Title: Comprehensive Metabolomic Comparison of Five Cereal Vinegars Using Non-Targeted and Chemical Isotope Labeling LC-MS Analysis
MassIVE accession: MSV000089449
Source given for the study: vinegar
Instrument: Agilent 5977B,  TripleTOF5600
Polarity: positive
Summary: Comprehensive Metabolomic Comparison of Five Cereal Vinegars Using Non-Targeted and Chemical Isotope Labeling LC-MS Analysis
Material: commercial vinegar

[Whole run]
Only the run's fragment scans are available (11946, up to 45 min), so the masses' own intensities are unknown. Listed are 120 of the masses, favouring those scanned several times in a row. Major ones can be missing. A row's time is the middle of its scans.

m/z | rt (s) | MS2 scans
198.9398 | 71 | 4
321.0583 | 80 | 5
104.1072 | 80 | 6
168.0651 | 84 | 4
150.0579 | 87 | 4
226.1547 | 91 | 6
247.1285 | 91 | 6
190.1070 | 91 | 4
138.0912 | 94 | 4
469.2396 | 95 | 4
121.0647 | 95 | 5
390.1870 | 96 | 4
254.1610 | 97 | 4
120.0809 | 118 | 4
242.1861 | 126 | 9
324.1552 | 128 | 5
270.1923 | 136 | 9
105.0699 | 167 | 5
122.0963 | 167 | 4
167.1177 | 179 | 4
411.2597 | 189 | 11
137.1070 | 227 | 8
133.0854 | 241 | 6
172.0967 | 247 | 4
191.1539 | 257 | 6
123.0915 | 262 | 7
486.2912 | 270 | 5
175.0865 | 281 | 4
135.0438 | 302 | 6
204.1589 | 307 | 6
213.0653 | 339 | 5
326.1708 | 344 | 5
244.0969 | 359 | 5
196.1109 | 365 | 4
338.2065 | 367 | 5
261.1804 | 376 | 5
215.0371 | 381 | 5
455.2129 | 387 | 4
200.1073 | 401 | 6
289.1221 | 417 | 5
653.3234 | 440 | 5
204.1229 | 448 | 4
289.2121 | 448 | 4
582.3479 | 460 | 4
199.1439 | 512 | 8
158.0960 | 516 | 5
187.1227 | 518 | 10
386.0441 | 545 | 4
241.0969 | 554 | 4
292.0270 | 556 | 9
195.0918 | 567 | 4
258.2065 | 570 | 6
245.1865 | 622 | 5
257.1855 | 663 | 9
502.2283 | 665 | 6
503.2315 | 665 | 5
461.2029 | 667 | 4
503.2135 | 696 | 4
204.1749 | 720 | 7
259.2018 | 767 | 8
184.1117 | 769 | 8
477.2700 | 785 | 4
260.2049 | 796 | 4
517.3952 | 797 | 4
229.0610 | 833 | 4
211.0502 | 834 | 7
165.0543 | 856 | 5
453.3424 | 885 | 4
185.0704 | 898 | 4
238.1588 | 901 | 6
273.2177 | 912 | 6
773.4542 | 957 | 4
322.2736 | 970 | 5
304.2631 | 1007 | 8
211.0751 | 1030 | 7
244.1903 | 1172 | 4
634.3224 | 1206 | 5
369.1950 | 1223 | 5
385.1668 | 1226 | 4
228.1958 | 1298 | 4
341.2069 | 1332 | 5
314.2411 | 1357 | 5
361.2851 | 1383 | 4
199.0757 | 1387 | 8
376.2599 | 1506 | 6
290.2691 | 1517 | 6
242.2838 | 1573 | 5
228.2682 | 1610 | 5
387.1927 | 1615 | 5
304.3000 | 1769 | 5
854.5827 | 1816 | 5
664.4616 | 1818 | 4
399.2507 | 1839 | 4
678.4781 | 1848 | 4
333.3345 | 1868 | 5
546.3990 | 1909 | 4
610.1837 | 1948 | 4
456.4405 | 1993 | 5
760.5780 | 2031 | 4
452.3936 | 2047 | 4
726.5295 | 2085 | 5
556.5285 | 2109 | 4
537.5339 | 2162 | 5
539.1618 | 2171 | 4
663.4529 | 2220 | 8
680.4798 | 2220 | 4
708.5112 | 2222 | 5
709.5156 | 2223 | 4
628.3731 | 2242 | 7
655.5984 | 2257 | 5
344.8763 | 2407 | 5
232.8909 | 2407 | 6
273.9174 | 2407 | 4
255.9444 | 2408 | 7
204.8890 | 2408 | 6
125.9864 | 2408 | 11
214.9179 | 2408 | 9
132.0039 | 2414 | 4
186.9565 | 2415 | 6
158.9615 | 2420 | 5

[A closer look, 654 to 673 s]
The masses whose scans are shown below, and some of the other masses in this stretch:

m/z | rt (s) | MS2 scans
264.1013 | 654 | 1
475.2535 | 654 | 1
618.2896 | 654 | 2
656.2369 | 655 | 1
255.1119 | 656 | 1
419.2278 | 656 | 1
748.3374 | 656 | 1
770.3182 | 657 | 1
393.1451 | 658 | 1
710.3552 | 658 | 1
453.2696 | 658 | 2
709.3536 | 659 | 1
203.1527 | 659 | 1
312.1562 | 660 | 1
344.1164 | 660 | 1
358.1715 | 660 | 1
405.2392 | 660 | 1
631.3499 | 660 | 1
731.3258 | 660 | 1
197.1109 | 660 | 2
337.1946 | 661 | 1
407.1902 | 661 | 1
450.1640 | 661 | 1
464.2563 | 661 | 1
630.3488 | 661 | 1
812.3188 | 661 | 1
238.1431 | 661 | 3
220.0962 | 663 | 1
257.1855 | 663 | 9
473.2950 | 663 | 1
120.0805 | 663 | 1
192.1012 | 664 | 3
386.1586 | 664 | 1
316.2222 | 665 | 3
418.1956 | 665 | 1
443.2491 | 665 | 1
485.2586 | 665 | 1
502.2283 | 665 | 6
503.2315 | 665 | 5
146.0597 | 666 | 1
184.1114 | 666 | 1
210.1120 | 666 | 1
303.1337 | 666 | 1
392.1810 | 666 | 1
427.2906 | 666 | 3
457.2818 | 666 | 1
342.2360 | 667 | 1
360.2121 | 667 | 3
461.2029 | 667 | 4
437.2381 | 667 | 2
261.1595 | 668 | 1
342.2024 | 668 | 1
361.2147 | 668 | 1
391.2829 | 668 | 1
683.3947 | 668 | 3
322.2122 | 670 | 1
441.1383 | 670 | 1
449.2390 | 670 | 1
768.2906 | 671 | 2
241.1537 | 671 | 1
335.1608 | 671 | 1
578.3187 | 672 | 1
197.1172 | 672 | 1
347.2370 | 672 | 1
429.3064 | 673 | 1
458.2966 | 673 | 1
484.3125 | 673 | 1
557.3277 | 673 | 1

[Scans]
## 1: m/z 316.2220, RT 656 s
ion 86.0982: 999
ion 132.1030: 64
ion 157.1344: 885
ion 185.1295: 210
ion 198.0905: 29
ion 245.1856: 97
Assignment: Ion C15H30N3O4+, likely [M+H]+ of C15H29N3O4; structure open. (p = 0.99).
Chance of each structure for C15H29N3O4 [M+H]+:
Ala-Ile-Ile, CCC(C)C(NC(=O)C(NC(=O)C(C)N)C(C)CC)C(=O)O: 0.08
Ala-Ile-Leu, CCC(C)C(NC(=O)C(C)N)C(=O)NC(CC(C)C)C(=O)O: 0.06
Ala-Leu-Ile, CCC(C)C(NC(=O)C(CC(C)C)NC(=O)C(C)N)C(=O)O: 0.05
Ala-Leu-Leu, CC(C)CC(NC(=O)C(CC(C)C)NC(=O)C(C)N)C(=O)O: 0.03
not listed: 0.78
Peaks:
132.1030: C6H14NO2+
157.1344: C8H17N2O+
185.1295: C9H17N2O2+
245.1856: C12H25N2O3+ loss of C3H5NO

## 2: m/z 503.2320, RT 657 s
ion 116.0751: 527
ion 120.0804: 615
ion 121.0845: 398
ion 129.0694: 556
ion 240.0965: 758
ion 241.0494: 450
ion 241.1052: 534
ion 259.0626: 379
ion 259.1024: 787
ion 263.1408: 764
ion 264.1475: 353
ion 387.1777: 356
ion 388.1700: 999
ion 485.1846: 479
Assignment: Ion C24H32N5O7+, likely [M+H]+ of C24H31N5O7; structure open. What was isolated is the M+1 isotope of that ion. (p = 0.91)

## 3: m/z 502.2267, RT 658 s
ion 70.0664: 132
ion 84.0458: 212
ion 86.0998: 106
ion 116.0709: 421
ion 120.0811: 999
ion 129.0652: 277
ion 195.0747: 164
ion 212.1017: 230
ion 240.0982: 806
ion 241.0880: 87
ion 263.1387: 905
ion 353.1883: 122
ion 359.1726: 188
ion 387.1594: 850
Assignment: Ion C24H32N5O7+, likely [M+H]+ of C24H31N5O7; structure open. (p = 0.98).
Chance of each structure for C24H31N5O7 [M+H]+:
NC(=O)CCC(NC(=O)C1CCC(=O)N1)C(=O)NC(Cc1ccccc1)C(=O)N1CCCC1C(=O)O (in silico): 0.17
not listed: 0.83
Peaks:
70.0664: C4H8N+
116.0709: C5H10NO2+
120.0811: C8H10N+
129.0652: C5H9N2O2+
240.0982: C10H14N3O4+
241.0880: C15H13O3+
263.1387: C14H19N2O3+
353.1883: C21H25N2O3+
359.1726: C18H23N4O4+
387.1594: C23H21N3O3+•

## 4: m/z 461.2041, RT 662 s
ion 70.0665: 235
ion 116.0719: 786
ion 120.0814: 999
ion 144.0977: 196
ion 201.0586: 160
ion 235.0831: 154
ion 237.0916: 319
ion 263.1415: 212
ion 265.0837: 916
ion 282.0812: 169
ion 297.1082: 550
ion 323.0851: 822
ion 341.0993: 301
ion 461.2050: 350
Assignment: Ion C22H29N4O7+, likely [M+H]+ of C22H28N4O7; structure open. This scan alone may not settle the call. (p = 0.71).
Peaks:
116.0719: C5H10NO2+
120.0814: C8H10N+
237.0916: C16H13O2+
265.0837: C12H13N2O5+
282.0812: C19H10N2O+•
297.1082: C13H17N2O6+
341.0993: C17H15N3O5+•
461.2050: C22H29N4O7+ precursor

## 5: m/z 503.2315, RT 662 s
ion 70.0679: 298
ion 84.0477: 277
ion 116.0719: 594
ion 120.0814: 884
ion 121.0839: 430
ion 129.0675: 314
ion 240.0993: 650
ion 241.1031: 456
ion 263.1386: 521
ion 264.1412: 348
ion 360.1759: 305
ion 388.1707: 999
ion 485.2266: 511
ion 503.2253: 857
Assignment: Ion C24H32N5O7+, likely [M+H]+ of C24H31N5O7; structure open. What was isolated is the M+1 isotope of that ion. (p = 0.89)

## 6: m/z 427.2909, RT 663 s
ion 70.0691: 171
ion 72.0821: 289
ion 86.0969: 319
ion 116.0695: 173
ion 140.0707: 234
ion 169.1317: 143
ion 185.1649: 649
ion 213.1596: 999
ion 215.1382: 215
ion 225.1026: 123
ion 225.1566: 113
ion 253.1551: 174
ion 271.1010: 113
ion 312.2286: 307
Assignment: Ion C21H39N4O5+, likely [M+H]+ of C21H38N4O5; structure open. (p = 0.96).
Peaks:
72.0821: C4H10N+
86.0969: C5H12N+
140.0707: C7H10NO2+
185.1649: C10H21N2O+
213.1596: C11H21N2O2+
215.1382: C10H19N2O3+
225.1026: C14H13N2O+
225.1566: C7H21N4O4+
253.1551: C13H21N2O3+
312.2286: C16H30N3O3+

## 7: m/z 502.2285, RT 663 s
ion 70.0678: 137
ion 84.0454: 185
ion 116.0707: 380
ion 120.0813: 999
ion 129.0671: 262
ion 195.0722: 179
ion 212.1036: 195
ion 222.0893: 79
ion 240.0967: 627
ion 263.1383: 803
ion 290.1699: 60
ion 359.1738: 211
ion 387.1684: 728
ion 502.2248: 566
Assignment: Low-mass fragments fit 120.0813 C8H10N+, 116.0707 C5H10NO2+, 84.0454 C4H6NO+. No confident formula. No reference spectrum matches.

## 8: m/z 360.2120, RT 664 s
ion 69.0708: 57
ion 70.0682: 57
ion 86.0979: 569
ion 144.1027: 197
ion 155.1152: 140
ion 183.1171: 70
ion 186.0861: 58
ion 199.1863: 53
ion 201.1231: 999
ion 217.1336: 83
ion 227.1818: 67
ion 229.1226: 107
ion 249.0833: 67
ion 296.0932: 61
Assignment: Ion C16H30N3O6+, likely [M+H]+ of C16H29N3O6; structure open. (p = 0.79).
Chance of each structure for C16H29N3O6 [M+H]+:
Leu-Asp-Leu, CC(C)CC(N)C(=O)NC(CC(=O)O)C(=O)NC(CC(C)C)C(=O)O: 0.13
Ile-Asp-Ile, CCC(C)C(N)C(=O)NC(CC(=O)O)C(=O)NC(C(=O)O)C(C)CC: 0.09
Asp-Ile-Leu, CCC(C)C(NC(=O)C(N)CC(=O)O)C(=O)NC(CC(C)C)C(=O)O: 0.08
Asp-Ile-Ile, CCC(C)C(NC(=O)C(NC(=O)C(N)CC(=O)O)C(C)CC)C(=O)O: 0.07
Leu-Asp-Ile, CCC(C)C(NC(=O)C(CC(=O)O)NC(=O)C(N)CC(C)C)C(=O)O: 0.06
not listed: 0.57
Peaks:
69.0708: C5H9+
144.1027: C7H14NO2+
183.1171: C14H15+
201.1231: C9H17N2O3+
217.1336: C13H17N2O+
229.1226: C15H17O2+

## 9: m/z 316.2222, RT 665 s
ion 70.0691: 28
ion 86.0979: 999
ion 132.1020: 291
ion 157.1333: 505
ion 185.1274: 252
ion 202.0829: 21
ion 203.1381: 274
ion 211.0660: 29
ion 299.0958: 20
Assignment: Ion formula C15H30N3O4+; adduct and structure open. This scan alone may not settle the call.

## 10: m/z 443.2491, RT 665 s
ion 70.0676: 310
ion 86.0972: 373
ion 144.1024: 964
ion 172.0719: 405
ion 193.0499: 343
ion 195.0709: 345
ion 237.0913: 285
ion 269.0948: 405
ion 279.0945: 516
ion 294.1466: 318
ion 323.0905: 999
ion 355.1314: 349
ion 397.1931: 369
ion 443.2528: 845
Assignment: Low-mass fragments fit 86.0972 C5H12N+. No confident formula. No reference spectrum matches.

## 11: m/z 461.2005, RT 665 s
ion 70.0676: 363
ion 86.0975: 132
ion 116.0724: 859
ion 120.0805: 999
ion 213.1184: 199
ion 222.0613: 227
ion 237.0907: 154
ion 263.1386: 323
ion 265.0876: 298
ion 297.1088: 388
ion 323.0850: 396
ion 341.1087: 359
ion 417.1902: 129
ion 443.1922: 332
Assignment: Losses from the precursor: H2O to 443.1922. Low-mass fragments fit 120.0805 C8H10N+, 86.0975 C5H12N+. No confident formula. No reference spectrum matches.

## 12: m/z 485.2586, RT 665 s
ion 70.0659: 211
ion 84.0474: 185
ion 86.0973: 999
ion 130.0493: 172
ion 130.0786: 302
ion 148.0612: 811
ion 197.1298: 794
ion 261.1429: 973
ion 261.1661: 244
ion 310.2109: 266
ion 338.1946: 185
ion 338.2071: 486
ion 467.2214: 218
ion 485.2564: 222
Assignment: Tentative composition C22H37N4O8+. (p = 0.53).
Peaks:
70.0659: C4H8N+
86.0973: C5H12N+
130.0493: C5H8NO3+
130.0786: C10H10+•
148.0612: C5H10NO4+
197.1298: C10H17N2O2+
261.1661: C20H21+
338.2071: C17H28N3O4+
485.2564: C22H37N4O8+ precursor

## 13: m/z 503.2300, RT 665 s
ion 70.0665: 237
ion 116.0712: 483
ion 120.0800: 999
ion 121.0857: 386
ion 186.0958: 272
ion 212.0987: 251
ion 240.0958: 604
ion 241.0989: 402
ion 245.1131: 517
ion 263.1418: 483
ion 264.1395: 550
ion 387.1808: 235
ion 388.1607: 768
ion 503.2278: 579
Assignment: Tentative composition C24H32N5O7+. What was isolated is the M+1 isotope of that ion. (p = 0.61)

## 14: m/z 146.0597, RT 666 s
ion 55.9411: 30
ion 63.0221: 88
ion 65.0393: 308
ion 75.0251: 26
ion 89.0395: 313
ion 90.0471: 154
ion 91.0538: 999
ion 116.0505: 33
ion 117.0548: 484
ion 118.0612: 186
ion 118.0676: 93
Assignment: Ion formula C9H8NO+; adduct and structure open. (p = 1.00). Class: Indoles and derivatives.
Peaks:
63.0221: C5H3+ loss of C4H5NO
65.0393: C5H5+ loss of C4H3NO
89.0395: C7H5+ loss of C2H3NO
90.0471: C7H6+•
91.0538: C7H7+ loss of C2HNO

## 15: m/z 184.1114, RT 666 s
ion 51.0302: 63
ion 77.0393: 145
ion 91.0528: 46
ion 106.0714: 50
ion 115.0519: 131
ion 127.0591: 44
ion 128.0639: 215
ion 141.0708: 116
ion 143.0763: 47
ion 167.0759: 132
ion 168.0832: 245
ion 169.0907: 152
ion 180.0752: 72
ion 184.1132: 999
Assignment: Ion formula C13H14N+; adduct and structure open. This scan alone may not settle the call.

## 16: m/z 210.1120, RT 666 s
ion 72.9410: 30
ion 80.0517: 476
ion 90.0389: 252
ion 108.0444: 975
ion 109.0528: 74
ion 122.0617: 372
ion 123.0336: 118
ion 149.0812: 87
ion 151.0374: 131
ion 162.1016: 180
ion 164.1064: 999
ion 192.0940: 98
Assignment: Ion C11H16NO3+, likely [M+H]+ of C11H15NO3; structure open. (p = 0.87).
Peaks:
108.0444: C6H6NO+
164.1064: C10H14NO+ loss of CH2O2

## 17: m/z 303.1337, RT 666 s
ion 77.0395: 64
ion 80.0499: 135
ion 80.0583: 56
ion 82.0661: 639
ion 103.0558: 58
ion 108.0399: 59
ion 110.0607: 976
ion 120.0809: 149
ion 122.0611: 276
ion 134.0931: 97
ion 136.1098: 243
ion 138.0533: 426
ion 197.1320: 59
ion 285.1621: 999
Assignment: Ion C16H19N2O4+, likely [M+H]+ of C16H18N2O4; structure open. (p = 0.90). Class: Carboxylic acids and derivatives.
Peaks:
77.0395: C6H5+
80.0499: C5H6N+
82.0661: C5H8N+
110.0607: C6H8NO+
120.0809: C8H10N+
122.0611: C7H8NO+
197.1320: C15H17+

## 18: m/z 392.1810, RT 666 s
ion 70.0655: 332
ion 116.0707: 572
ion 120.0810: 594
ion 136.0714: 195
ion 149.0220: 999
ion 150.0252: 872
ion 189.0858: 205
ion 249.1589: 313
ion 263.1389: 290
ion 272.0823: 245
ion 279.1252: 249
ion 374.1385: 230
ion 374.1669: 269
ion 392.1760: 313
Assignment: Tentative composition C19H26N3O6+. This spectrum alone may not be enough to confirm it. (p = 0.75).
Chance of each structure for C19H25N3O6 [M+H]+:
CC(C)CC1NC(=O)C(CC(=O)NC(Cc2ccc(O)cc2)C(=O)O)NC1=O (in silico): 0.14
not listed: 0.86
Peaks:
70.0655: C4H8N+
116.0707: C5H10NO2+
120.0810: C8H10N+
136.0714: C3H10N3O3+
249.1589: C14H21N2O2+
263.1389: C14H19N2O3+
279.1252: C15H19O5+

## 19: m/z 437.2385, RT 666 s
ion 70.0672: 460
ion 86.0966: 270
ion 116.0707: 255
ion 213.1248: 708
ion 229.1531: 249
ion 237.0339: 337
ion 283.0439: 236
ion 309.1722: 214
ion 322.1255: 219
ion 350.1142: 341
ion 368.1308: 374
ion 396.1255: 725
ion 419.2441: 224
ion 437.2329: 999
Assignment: Low-mass fragments fit 116.0707 C5H10NO2+, 86.0966 C5H12N+. No confident formula. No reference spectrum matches.

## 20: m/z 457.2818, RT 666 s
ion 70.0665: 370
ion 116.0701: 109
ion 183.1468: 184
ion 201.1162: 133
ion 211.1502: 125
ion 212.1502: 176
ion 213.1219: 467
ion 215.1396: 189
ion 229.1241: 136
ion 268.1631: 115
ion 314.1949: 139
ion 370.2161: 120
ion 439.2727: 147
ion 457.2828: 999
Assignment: Losses from the precursor: H2O to 439.2727. Low-mass fragments fit 116.0701 C5H10NO2+. No confident formula. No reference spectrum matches.

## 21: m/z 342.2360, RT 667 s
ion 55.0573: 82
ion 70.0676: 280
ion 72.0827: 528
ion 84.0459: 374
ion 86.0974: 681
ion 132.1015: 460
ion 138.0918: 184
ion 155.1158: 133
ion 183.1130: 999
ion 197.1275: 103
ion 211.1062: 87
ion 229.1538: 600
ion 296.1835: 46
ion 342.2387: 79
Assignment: Ion C17H32N3O4+, likely [M+H]+ of C17H31N3O4; structure open. (p = 0.98).
Peaks:
86.0974: C5H12N+
132.1015: C6H14NO2+
138.0918: C8H12NO+
183.1130: C9H15N2O2+
197.1275: C10H17N2O2+
229.1538: C11H21N2O3+
342.2387: C17H32N3O4+ precursor

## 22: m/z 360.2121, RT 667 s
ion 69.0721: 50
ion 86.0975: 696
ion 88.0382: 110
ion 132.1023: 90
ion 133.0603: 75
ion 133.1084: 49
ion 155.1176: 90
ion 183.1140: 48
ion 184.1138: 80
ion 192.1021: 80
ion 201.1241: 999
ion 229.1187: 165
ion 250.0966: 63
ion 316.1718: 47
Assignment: Tentatively Asp-Ile-Ile, CCC(C)C(NC(=O)C(NC(=O)C(N)CC(=O)O)C(C)CC)C(=O)O or a related isomer (C16H29N3O6, [M+H]+). (p = 0.51).
Peaks:
86.0975: C5H12N+
132.1023: C6H14NO2+
133.0603: C4H9N2O3+
155.1176: C8H15N2O+
183.1140: C9H15N2O2+
184.1138: C13H14N+
192.1021: C11H14NO2+
201.1241: C9H17N2O3+
229.1187: C10H17N2O4+

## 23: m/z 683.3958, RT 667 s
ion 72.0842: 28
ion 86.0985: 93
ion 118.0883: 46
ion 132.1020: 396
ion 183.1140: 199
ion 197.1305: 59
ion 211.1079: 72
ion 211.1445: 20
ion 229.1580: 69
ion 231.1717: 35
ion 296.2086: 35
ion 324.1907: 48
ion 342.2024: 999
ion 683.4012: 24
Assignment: Ion formula C32H55N6O10+; adduct and structure open. This scan alone may not settle the call. (p = 0.92).
Peaks:
132.1020: C6H14NO2+
183.1140: C9H15N2O2+
211.1079: C10H15N2O3+
342.2024: C16H28N3O5+
683.4012: C32H55N6O10+ precursor

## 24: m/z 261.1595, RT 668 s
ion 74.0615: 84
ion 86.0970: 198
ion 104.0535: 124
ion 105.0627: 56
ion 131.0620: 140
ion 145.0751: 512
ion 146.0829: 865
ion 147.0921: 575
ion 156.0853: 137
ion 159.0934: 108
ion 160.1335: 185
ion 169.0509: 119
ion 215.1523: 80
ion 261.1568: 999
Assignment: Low-mass fragments fit 147.0921 C9H11N2+, 86.0970 C5H12N+. No confident formula. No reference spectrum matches.

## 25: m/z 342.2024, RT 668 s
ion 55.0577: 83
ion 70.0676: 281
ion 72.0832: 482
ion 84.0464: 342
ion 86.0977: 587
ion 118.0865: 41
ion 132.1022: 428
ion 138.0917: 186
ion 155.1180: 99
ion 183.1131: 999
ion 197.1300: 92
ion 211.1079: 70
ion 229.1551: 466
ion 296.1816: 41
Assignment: Ion C16H28N3O5+, likely [M+H]+ of C16H27N3O5; structure open. (p = 0.80).
Chance of each structure for C16H27N3O5 [M+H]+:
CC(C)CC(NC(=O)C(NC(=O)C1CCC(=O)N1)C(C)C)C(=O)O (in silico): 0.09
CCC(C)C(NC(=O)C(NC(=O)C1CCC(=O)N1)C(C)C)C(=O)O (in silico): 0.04
not listed: 0.87
Peaks:
86.0977: C5H12N+
118.0865: C5H12NO2+
132.1022: C6H14NO2+
138.0917: C8H12NO+
155.1180: C8H15N2O+
183.1131: C9H15N2O2+
197.1300: C10H17N2O2+
211.1079: C10H15N2O3+
229.1551: C11H21N2O3+

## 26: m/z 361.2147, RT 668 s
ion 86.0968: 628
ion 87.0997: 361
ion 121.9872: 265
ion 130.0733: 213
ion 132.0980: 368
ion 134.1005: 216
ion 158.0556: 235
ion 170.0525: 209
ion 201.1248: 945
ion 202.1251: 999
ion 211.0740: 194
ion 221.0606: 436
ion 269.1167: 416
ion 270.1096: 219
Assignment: Low-mass fragments fit 86.0968 C5H12N+. Ranked ion formulas (unconfirmed): C17H33N2O4S+ 0.15. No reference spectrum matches.

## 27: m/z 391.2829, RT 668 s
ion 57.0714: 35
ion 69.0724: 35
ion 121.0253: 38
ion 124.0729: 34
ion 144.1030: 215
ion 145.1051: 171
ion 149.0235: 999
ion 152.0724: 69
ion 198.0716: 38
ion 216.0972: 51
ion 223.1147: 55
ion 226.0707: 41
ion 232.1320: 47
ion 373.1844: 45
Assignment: Ion C24H39O4+, likely [M+H]+ of C24H38O4; structure open. (p = 0.95). Class: Benzene and substituted derivatives.
Peaks:
149.0235: C8H5O3+

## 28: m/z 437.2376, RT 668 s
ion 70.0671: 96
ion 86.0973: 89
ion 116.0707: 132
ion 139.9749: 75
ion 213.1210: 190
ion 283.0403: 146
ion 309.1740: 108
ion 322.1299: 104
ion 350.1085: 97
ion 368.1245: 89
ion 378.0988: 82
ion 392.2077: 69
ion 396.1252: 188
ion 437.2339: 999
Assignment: Low-mass fragments fit 116.0707 C5H10NO2+, 86.0973 C5H12N+. No confident formula. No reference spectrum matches.

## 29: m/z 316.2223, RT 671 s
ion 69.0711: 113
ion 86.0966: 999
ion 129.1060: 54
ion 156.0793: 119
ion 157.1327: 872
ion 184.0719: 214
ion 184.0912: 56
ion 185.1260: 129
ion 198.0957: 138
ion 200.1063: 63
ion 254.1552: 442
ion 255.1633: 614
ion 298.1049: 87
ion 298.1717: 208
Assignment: Ion formula C15H30N3O4+; adduct and structure open. This scan alone may not settle the call.

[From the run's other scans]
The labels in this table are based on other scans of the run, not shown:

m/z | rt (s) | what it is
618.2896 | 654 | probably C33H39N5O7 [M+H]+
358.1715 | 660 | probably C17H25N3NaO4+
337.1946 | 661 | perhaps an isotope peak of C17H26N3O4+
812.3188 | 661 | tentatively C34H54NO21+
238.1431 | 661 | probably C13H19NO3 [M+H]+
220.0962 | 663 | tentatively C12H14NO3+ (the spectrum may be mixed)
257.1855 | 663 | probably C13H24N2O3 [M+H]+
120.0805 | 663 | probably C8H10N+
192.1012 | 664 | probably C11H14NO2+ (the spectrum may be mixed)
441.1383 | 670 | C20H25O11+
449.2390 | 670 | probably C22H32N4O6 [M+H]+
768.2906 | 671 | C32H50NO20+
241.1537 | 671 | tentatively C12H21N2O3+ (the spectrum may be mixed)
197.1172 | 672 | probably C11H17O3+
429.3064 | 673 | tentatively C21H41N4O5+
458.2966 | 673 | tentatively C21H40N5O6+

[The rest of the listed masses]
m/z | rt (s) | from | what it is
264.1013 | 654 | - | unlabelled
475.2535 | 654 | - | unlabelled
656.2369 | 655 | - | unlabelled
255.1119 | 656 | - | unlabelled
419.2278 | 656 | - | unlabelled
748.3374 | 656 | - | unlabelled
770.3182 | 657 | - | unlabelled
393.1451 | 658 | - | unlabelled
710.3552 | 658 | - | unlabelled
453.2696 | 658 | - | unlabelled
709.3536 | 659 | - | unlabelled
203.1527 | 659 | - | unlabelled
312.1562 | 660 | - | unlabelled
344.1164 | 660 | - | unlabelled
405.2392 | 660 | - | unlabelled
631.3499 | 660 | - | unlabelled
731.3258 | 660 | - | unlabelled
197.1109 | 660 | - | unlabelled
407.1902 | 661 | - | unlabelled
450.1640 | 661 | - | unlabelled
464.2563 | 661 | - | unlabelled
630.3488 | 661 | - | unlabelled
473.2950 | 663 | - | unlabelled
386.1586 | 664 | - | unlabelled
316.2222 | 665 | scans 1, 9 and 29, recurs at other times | probably C15H29N3O4 [M+H]+ (perhaps background, or a peak's tail)
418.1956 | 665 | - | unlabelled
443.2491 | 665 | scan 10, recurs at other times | unlabelled (perhaps background, or a peak's tail)
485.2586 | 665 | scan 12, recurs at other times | tentatively C22H37N4O8+ (perhaps background, or a peak's tail)
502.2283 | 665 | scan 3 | probably C24H31N5O7 [M+H]+
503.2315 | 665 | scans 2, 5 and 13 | perhaps an isotope peak of C24H32N5O7+
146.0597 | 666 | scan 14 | C9H8NO+
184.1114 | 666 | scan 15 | probably C13H14N+
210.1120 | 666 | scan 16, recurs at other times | probably C11H15NO3 [M+H]+ (perhaps background, or a peak's tail)
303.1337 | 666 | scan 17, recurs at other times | probably C16H18N2O4 [M+H]+ (perhaps background, or a peak's tail)
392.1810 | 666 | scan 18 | tentatively C19H26N3O6+
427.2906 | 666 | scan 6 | probably C21H38N4O5 [M+H]+
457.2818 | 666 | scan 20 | unlabelled
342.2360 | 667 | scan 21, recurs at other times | probably C17H31N3O4 [M+H]+ (perhaps background, or a peak's tail)
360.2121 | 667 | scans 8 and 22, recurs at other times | tentatively Asp-Ile-Ile or an isomer, C16H29N3O6 [M+H]+ (perhaps background, or a peak's tail)
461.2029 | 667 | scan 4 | probably C22H28N4O7 [M+H]+
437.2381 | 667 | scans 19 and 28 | unlabelled
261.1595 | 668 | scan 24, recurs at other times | unlabelled (perhaps background, or a peak's tail)
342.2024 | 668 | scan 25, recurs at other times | probably C16H27N3O5 [M+H]+ (perhaps background, or a peak's tail)
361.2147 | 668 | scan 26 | unlabelled
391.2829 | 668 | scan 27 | probably C24H38O4 [M+H]+
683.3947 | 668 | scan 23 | probably C32H55N6O10+
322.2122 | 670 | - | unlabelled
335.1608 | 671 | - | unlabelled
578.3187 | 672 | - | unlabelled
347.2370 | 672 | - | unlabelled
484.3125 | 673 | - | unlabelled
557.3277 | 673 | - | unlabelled